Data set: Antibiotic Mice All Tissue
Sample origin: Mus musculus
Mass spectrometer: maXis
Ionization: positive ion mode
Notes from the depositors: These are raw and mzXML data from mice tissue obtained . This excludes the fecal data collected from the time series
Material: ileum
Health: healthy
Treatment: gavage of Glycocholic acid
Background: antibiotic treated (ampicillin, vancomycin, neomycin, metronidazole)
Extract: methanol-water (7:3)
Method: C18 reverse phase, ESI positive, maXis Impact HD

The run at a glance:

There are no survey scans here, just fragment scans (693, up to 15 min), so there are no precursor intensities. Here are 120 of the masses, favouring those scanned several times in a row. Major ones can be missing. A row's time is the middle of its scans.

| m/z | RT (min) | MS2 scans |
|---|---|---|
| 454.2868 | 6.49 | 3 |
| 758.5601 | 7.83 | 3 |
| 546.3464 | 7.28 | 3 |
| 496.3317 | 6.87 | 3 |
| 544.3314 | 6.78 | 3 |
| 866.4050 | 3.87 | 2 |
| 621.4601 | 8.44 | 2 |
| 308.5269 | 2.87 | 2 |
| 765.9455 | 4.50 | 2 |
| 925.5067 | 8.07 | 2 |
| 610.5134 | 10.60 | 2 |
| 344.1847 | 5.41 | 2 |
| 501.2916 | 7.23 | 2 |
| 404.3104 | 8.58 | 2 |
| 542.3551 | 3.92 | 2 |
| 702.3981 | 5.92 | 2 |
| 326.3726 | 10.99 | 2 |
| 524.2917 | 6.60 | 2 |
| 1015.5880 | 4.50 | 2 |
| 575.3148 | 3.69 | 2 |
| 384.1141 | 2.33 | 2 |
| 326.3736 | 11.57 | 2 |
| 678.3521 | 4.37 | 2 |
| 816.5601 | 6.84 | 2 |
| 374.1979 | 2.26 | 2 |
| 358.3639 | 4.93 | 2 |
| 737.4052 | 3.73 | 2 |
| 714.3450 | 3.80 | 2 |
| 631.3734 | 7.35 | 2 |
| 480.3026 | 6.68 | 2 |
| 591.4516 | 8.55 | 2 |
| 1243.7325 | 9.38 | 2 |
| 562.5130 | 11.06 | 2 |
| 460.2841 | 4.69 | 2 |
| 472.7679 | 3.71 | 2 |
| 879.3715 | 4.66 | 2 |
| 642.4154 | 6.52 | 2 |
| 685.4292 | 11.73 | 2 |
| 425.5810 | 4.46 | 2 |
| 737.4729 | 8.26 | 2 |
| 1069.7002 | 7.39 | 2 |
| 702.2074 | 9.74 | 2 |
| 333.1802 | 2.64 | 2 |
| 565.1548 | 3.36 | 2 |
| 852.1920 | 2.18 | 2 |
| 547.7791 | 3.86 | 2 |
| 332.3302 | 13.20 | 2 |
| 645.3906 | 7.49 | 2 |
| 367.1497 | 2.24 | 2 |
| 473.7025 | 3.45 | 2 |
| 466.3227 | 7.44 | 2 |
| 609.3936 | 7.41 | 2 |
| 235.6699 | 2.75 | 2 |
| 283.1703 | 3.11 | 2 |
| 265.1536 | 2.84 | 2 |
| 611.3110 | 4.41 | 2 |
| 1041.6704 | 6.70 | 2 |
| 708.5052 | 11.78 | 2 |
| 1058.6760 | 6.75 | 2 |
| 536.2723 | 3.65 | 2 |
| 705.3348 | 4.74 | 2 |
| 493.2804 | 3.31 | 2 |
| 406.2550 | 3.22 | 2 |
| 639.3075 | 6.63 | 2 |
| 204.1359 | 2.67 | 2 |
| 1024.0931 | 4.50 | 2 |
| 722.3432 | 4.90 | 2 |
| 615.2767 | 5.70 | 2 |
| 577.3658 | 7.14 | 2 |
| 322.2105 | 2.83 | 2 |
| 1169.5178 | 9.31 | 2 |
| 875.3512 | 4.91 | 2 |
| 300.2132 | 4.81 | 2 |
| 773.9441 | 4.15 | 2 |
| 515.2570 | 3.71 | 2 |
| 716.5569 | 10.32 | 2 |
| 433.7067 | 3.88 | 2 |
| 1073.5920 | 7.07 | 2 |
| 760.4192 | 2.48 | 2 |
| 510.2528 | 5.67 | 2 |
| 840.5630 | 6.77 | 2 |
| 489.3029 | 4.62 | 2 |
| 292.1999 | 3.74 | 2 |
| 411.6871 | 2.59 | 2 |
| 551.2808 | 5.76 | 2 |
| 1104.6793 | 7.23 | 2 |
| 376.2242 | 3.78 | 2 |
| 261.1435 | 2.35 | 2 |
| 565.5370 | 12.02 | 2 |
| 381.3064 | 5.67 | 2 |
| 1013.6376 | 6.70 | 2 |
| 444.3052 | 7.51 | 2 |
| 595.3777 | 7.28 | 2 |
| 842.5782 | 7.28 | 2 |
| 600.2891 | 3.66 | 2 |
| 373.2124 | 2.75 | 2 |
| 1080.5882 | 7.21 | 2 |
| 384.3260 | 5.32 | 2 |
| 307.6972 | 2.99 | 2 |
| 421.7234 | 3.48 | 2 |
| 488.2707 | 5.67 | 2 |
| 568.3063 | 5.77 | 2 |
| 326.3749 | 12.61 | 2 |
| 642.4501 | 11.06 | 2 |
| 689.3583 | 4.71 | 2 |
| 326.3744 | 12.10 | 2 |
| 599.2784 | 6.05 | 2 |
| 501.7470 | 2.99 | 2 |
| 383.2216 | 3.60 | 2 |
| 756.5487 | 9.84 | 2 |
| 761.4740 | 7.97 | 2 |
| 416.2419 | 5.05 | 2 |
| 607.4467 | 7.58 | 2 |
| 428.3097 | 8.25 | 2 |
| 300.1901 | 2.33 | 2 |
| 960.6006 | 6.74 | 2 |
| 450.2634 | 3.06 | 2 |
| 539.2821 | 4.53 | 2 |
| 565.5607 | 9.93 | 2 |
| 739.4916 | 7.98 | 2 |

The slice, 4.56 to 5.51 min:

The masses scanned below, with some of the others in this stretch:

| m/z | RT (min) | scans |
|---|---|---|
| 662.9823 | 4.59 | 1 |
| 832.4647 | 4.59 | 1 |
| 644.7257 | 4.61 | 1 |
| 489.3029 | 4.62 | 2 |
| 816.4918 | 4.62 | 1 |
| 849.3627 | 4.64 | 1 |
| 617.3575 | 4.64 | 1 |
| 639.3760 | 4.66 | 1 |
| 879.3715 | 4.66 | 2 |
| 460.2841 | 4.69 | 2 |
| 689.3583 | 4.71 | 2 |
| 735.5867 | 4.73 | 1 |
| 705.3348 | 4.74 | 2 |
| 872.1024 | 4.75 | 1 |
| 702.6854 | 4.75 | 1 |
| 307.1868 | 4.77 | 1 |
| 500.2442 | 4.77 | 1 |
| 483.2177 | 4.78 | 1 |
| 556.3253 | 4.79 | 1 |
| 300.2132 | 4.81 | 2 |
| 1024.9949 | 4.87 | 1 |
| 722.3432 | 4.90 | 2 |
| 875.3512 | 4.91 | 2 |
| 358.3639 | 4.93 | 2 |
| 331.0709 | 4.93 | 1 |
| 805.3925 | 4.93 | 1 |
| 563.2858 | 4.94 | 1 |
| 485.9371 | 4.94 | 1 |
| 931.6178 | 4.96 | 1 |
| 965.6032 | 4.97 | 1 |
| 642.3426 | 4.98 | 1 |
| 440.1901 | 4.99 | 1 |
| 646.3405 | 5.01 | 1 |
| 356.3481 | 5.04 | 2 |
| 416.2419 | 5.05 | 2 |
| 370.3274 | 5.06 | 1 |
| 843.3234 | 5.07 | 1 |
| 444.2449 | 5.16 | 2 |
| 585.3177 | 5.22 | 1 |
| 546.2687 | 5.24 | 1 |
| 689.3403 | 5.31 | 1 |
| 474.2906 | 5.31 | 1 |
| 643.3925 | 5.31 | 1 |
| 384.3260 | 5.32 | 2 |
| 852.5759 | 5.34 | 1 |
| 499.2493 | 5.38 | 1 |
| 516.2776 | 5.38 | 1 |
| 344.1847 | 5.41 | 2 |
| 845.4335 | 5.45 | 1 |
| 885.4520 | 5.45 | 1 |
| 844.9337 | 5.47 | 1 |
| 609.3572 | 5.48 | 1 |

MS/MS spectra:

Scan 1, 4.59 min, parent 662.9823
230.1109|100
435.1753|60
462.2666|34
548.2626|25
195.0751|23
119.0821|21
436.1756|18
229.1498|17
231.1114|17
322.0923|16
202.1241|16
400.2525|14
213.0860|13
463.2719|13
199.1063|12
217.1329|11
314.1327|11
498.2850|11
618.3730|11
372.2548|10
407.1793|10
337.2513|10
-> No confident formula. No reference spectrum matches.

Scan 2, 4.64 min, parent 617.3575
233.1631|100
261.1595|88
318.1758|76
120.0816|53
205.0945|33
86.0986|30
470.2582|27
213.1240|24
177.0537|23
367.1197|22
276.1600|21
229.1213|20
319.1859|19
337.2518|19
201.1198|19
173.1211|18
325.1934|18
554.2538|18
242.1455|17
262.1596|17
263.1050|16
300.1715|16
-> No confident formula. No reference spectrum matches.

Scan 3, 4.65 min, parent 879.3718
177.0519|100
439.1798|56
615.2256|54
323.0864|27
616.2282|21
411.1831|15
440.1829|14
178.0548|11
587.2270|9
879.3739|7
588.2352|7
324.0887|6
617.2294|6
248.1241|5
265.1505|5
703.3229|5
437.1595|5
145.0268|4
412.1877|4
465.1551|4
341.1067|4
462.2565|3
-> Likely formula C48H54N4O12 ([M+H]+, ion C48H55N4O12+).
Peak formulas, by exact mass:
177.0519 C8H7N3O2+•
248.1241 C9H18N3O5+
265.1505 C9H21N4O5+
879.3739 C48H55N4O12+ precursor

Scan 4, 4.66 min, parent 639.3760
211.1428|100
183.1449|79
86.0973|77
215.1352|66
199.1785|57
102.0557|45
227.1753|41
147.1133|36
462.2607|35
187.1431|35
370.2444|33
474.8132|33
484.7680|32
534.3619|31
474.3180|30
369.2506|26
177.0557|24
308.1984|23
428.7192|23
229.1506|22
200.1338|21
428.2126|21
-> By mass alone: 102.0557 C4H8NO2+, 86.0973 C5H12N+. No confident formula. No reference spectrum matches.

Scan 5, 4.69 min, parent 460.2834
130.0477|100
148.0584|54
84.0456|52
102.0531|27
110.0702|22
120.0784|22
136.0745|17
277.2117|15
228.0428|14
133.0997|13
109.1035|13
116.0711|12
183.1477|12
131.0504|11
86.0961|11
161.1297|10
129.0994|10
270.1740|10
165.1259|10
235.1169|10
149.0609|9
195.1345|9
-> By mass alone: 116.0711 C5H10NO2+, 86.0961 C5H12N+. No confident formula. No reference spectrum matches.

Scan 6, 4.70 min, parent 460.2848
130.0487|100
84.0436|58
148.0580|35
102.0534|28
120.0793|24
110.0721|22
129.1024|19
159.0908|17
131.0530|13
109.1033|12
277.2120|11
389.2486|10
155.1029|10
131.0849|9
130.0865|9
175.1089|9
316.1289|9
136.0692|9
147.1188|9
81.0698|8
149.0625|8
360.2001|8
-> By mass alone: 131.0849 C10H11+, 130.0865 C6H12NO2+, 81.0698 C6H9+. No confident formula. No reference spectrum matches.

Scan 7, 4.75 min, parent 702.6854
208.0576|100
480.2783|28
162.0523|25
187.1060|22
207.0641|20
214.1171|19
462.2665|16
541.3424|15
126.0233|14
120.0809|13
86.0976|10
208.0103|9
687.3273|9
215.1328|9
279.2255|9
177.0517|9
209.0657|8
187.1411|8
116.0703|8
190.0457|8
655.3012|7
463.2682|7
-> By mass alone: 116.0703 C5H10NO2+. No confident formula. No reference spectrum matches.

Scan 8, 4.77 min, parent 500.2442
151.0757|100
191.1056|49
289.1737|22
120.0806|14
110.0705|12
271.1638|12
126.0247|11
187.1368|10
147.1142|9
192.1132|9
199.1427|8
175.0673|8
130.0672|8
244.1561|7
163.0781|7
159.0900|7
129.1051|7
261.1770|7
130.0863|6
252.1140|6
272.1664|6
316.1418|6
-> Best ion formula, uncertain: C24H38NO10+. This scan alone may not settle the call.
Peak formulas, by exact mass:
151.0757 C9H11O2+
191.1056 C12H15O2+

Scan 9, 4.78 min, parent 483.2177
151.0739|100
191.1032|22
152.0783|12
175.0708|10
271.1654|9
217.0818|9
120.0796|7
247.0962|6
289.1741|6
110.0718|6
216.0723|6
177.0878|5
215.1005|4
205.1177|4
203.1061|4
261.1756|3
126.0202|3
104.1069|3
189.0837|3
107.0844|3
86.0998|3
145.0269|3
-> Formula candidates: C19H35N2O12+ 0.24. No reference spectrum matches.

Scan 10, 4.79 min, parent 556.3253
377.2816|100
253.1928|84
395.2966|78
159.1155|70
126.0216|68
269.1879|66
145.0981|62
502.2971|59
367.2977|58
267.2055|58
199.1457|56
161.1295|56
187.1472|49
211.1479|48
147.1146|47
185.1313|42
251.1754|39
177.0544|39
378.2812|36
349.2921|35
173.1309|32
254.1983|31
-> Likely formula C29H49NO7S ([M+H]+, ion C29H50NO7S+). Class: Steroids and steroid derivatives.
Peak formulas, by exact mass:
126.0216 C2H8NO3S+
159.1155 C12H15+
173.1309 C13H17+
177.0544 C10H9O3+
185.1313 C14H17+
187.1472 C14H19+
211.1479 C16H19+
253.1928 C19H25+
269.1879 C19H25O+
367.2977 C26H39O+
377.2816 C27H37O+
502.2971 C29H44NO4S+
Chance of each structure for C29H49NO7S [M+H]+:
CC(=CCCC(C)C1CCC2C3C(O)C(O)C4CC(O)CCC4(C)C3CCC12C)C(=O)NCCS(=O)(=O)O (in silico) 7%
CC(CCCC(C)C1CCC2C3C(=O)CC4CC(O)CCC4(C)C3CC(O)C12C)C(=O)NCCS(=O)(=O)O (in silico) 3%
not listed 90%

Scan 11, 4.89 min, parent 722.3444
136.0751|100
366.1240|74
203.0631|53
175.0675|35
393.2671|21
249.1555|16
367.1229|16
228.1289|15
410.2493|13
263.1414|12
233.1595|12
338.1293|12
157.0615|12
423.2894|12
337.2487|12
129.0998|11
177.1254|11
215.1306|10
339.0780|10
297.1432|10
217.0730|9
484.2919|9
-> No confident formula. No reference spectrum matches.

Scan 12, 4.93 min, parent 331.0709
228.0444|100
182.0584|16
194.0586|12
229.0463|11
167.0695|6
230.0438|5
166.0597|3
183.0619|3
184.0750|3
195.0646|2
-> Best ion formula, uncertain: C16H15N2O4S+.
Peak formulas, by exact mass:
167.0695 C9H11O3+
182.0584 C12H8NO+
194.0586 C13H8NO+
230.0438 C12H8NO4+

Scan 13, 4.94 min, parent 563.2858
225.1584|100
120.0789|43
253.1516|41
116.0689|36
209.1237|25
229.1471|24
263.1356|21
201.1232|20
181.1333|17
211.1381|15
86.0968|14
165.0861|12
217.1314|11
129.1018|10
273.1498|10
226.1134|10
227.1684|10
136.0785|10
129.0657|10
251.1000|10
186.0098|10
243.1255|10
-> By mass alone: 86.0968 C5H12N+. No confident formula. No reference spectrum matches.

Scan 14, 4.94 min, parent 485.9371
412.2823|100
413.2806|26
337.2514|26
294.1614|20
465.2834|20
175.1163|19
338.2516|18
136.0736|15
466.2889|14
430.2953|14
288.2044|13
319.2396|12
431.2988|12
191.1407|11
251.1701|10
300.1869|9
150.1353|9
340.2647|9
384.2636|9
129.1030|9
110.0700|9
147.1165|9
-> By mass alone: 147.1165 C11H15+, 129.1030 C6H13N2O+. No confident formula. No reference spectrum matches.

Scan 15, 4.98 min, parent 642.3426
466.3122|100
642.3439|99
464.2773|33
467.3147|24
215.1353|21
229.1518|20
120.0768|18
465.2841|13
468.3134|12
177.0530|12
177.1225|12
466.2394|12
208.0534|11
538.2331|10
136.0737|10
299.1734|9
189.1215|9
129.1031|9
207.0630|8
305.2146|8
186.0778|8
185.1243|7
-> Likely formula C32H51NO12 ([M+H]+, ion C32H52NO12+). This scan alone may not settle the call.
Peak formulas, by exact mass:
177.0530 C10H9O3+
464.2773 C29H38NO4+
465.2841 C26H41O7+
642.3439 C32H52NO12+ precursor
Chance of each structure for C32H51NO12 [M+H]+:
C[N+](C)(C)CC(CC(=O)[O-])OC(=O)CCCCCCCCCCCCc1cc(O)cc(OC2OC(C(=O)O)C(O)C(O)C2O)c1 (in silico) 12%
not listed 88%

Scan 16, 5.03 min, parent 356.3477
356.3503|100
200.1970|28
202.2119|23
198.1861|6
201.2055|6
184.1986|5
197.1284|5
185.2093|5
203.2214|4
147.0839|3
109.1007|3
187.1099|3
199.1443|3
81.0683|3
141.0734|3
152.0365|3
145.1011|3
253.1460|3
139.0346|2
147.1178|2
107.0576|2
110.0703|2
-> By mass alone: 145.1011 C11H13+, 109.1007 C8H13+. No confident formula. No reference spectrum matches.

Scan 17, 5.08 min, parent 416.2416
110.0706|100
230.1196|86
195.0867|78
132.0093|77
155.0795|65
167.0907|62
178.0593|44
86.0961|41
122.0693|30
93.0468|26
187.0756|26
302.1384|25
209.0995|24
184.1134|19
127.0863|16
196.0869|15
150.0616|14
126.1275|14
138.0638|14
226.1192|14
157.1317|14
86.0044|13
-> By mass alone: 126.1275 C8H16N+, 86.0961 C5H12N+. No confident formula. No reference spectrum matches.

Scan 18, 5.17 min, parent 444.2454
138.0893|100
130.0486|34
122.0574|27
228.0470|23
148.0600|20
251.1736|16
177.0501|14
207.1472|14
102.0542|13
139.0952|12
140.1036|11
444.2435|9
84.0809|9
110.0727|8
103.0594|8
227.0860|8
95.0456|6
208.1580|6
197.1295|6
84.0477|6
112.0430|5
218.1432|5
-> Best ion formula, uncertain: C19H34N5O7+. This spectrum alone may not be enough to confirm it.
Peak formulas, by exact mass:
84.0809 C5H10N+
102.0542 C4H8NO2+
138.0893 C6H10N4+•
148.0600 C5H10NO4+
177.0501 C5H9N2O5+
197.1295 C10H17N2O2+
228.0470 C7H8N4O5+•
444.2435 C19H34N5O7+ precursor

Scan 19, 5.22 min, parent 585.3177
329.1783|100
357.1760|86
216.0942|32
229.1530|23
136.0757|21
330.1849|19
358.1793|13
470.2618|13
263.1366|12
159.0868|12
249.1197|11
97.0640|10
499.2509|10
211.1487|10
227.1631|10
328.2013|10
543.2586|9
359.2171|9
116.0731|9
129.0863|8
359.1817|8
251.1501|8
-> No confident formula. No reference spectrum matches.

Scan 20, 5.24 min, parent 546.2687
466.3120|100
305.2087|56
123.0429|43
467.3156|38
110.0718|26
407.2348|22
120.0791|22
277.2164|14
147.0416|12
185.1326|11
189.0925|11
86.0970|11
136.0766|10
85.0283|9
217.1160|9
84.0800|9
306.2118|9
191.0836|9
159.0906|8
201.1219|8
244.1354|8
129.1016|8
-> Likely formula C26H43NO9S ([M+H]+, ion C26H44NO9S+). This scan alone may not settle the call.
Peak formulas, by exact mass:
84.0800 C5H10N+
85.0283 C4H5O2+
86.0970 C5H12N+
123.0429 C7H7O2+
136.0766 C8H10NO+
185.1326 C14H17+
244.1354 C12H22NO2S+
277.2164 C18H29O2+
305.2087 C19H29O3+
466.3120 C26H44NO6+
Chance of each structure for C26H43NO9S [M+H]+:
C[N+](C)(C)CC(CC(=O)[O-])OC(=O)CCCCCCCCCCCCc1cc(O)cc(OS(=O)(=O)O)c1 (in silico) 18%
not listed 82%

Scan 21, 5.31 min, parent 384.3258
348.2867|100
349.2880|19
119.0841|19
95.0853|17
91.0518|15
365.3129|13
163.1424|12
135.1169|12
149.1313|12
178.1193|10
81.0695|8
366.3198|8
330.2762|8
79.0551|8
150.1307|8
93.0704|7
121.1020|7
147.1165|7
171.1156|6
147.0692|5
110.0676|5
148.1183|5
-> Best ion formula, uncertain: C26H42NO+. Some main peaks are unassigned, so the spectrum may be mixed.

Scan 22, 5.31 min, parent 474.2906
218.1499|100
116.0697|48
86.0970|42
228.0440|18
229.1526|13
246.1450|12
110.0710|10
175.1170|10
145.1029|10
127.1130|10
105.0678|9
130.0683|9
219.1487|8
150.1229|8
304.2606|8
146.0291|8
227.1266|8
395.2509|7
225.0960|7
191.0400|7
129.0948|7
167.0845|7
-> By mass alone: 150.1229 C5H16N3O2+, 116.0697 C5H10NO2+, 86.0970 C5H12N+. No confident formula. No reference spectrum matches.

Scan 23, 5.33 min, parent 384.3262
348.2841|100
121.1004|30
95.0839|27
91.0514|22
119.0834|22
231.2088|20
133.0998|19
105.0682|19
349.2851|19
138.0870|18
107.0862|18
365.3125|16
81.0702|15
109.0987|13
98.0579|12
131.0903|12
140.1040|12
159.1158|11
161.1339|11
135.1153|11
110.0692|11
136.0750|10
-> By mass alone: 107.0862 C8H11+, 81.0702 C6H9+. No confident formula. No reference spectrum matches.

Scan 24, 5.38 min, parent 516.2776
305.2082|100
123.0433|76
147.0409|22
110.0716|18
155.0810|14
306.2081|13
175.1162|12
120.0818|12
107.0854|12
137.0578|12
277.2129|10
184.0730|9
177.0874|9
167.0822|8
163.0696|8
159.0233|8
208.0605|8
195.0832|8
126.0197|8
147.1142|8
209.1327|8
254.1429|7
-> By mass alone: 107.0854 C8H11+. No confident formula. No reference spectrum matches.

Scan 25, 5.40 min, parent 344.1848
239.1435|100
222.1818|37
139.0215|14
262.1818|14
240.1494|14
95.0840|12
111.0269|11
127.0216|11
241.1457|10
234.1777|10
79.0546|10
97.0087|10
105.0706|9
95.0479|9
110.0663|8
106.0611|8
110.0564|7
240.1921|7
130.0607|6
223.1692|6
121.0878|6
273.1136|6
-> Best ion formula, uncertain: C20H26NO4+.

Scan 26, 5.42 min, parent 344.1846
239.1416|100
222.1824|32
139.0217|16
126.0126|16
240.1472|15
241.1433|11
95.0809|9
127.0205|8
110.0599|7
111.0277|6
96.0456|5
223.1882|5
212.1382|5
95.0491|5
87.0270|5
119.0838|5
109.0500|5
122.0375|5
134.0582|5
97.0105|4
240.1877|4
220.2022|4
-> Best ion formula, uncertain: C20H26NO4+. This scan alone may not settle the call.
Peak formulas, by exact mass:
95.0491 C6H7O+
109.0500 C3H9O4+
110.0599 C6H8NO+
239.1416 C17H19O+

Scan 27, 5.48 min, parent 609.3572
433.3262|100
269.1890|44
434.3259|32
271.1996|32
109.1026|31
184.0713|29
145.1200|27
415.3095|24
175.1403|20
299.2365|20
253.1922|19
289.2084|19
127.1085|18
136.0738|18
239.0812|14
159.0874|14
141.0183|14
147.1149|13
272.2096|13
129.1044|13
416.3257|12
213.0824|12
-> Mass differences fit C6H8O6 to 433.3262. No confident formula. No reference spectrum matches.

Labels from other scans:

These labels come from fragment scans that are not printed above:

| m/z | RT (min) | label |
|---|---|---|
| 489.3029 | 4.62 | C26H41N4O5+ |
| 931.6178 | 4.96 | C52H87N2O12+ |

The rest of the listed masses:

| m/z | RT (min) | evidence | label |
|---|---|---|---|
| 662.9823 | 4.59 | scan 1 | unlabelled |
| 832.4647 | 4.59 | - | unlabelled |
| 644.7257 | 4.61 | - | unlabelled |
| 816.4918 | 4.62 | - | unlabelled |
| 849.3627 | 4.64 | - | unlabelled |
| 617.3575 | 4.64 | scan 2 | unlabelled |
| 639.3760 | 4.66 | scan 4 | unlabelled |
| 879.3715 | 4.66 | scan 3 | probably C48H54N4O12 [M+H]+ |
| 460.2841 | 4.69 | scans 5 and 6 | unlabelled |
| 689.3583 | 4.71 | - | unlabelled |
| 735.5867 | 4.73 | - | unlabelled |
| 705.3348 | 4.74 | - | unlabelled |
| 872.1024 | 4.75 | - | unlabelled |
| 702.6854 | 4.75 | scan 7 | unlabelled |
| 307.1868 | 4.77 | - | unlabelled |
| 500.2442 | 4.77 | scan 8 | tentatively C24H38NO10+ |
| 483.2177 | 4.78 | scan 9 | unlabelled |
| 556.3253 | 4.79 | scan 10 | probably C29H49NO7S [M+H]+ |
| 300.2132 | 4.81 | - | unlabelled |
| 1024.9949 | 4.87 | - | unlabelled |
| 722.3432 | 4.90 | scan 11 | unlabelled |
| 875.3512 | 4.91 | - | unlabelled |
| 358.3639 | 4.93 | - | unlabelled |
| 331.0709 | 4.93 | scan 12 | tentatively C16H15N2O4S+ |
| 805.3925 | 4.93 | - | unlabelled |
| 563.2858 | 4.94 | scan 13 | unlabelled |
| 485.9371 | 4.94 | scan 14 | unlabelled |
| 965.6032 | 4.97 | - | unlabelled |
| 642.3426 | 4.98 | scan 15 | probably C32H51NO12 [M+H]+ |
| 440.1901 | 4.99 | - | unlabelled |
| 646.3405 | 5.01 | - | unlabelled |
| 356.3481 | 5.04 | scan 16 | unlabelled |
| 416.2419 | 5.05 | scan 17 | unlabelled |
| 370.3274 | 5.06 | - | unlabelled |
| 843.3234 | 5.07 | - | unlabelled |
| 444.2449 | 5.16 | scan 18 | tentatively C19H34N5O7+ |
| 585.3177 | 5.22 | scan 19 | unlabelled |
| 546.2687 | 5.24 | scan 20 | probably C26H43NO9S [M+H]+ |
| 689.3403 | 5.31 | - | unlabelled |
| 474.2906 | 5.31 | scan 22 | unlabelled |
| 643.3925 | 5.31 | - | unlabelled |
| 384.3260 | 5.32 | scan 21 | tentatively C26H42NO+ (the spectrum may be mixed) |
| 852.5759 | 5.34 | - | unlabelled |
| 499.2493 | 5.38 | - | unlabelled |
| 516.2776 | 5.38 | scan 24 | unlabelled |
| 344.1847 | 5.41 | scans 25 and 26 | tentatively C20H26NO4+ |
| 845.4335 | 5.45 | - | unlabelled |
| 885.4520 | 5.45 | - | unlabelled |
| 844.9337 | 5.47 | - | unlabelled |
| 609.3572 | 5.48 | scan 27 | unlabelled |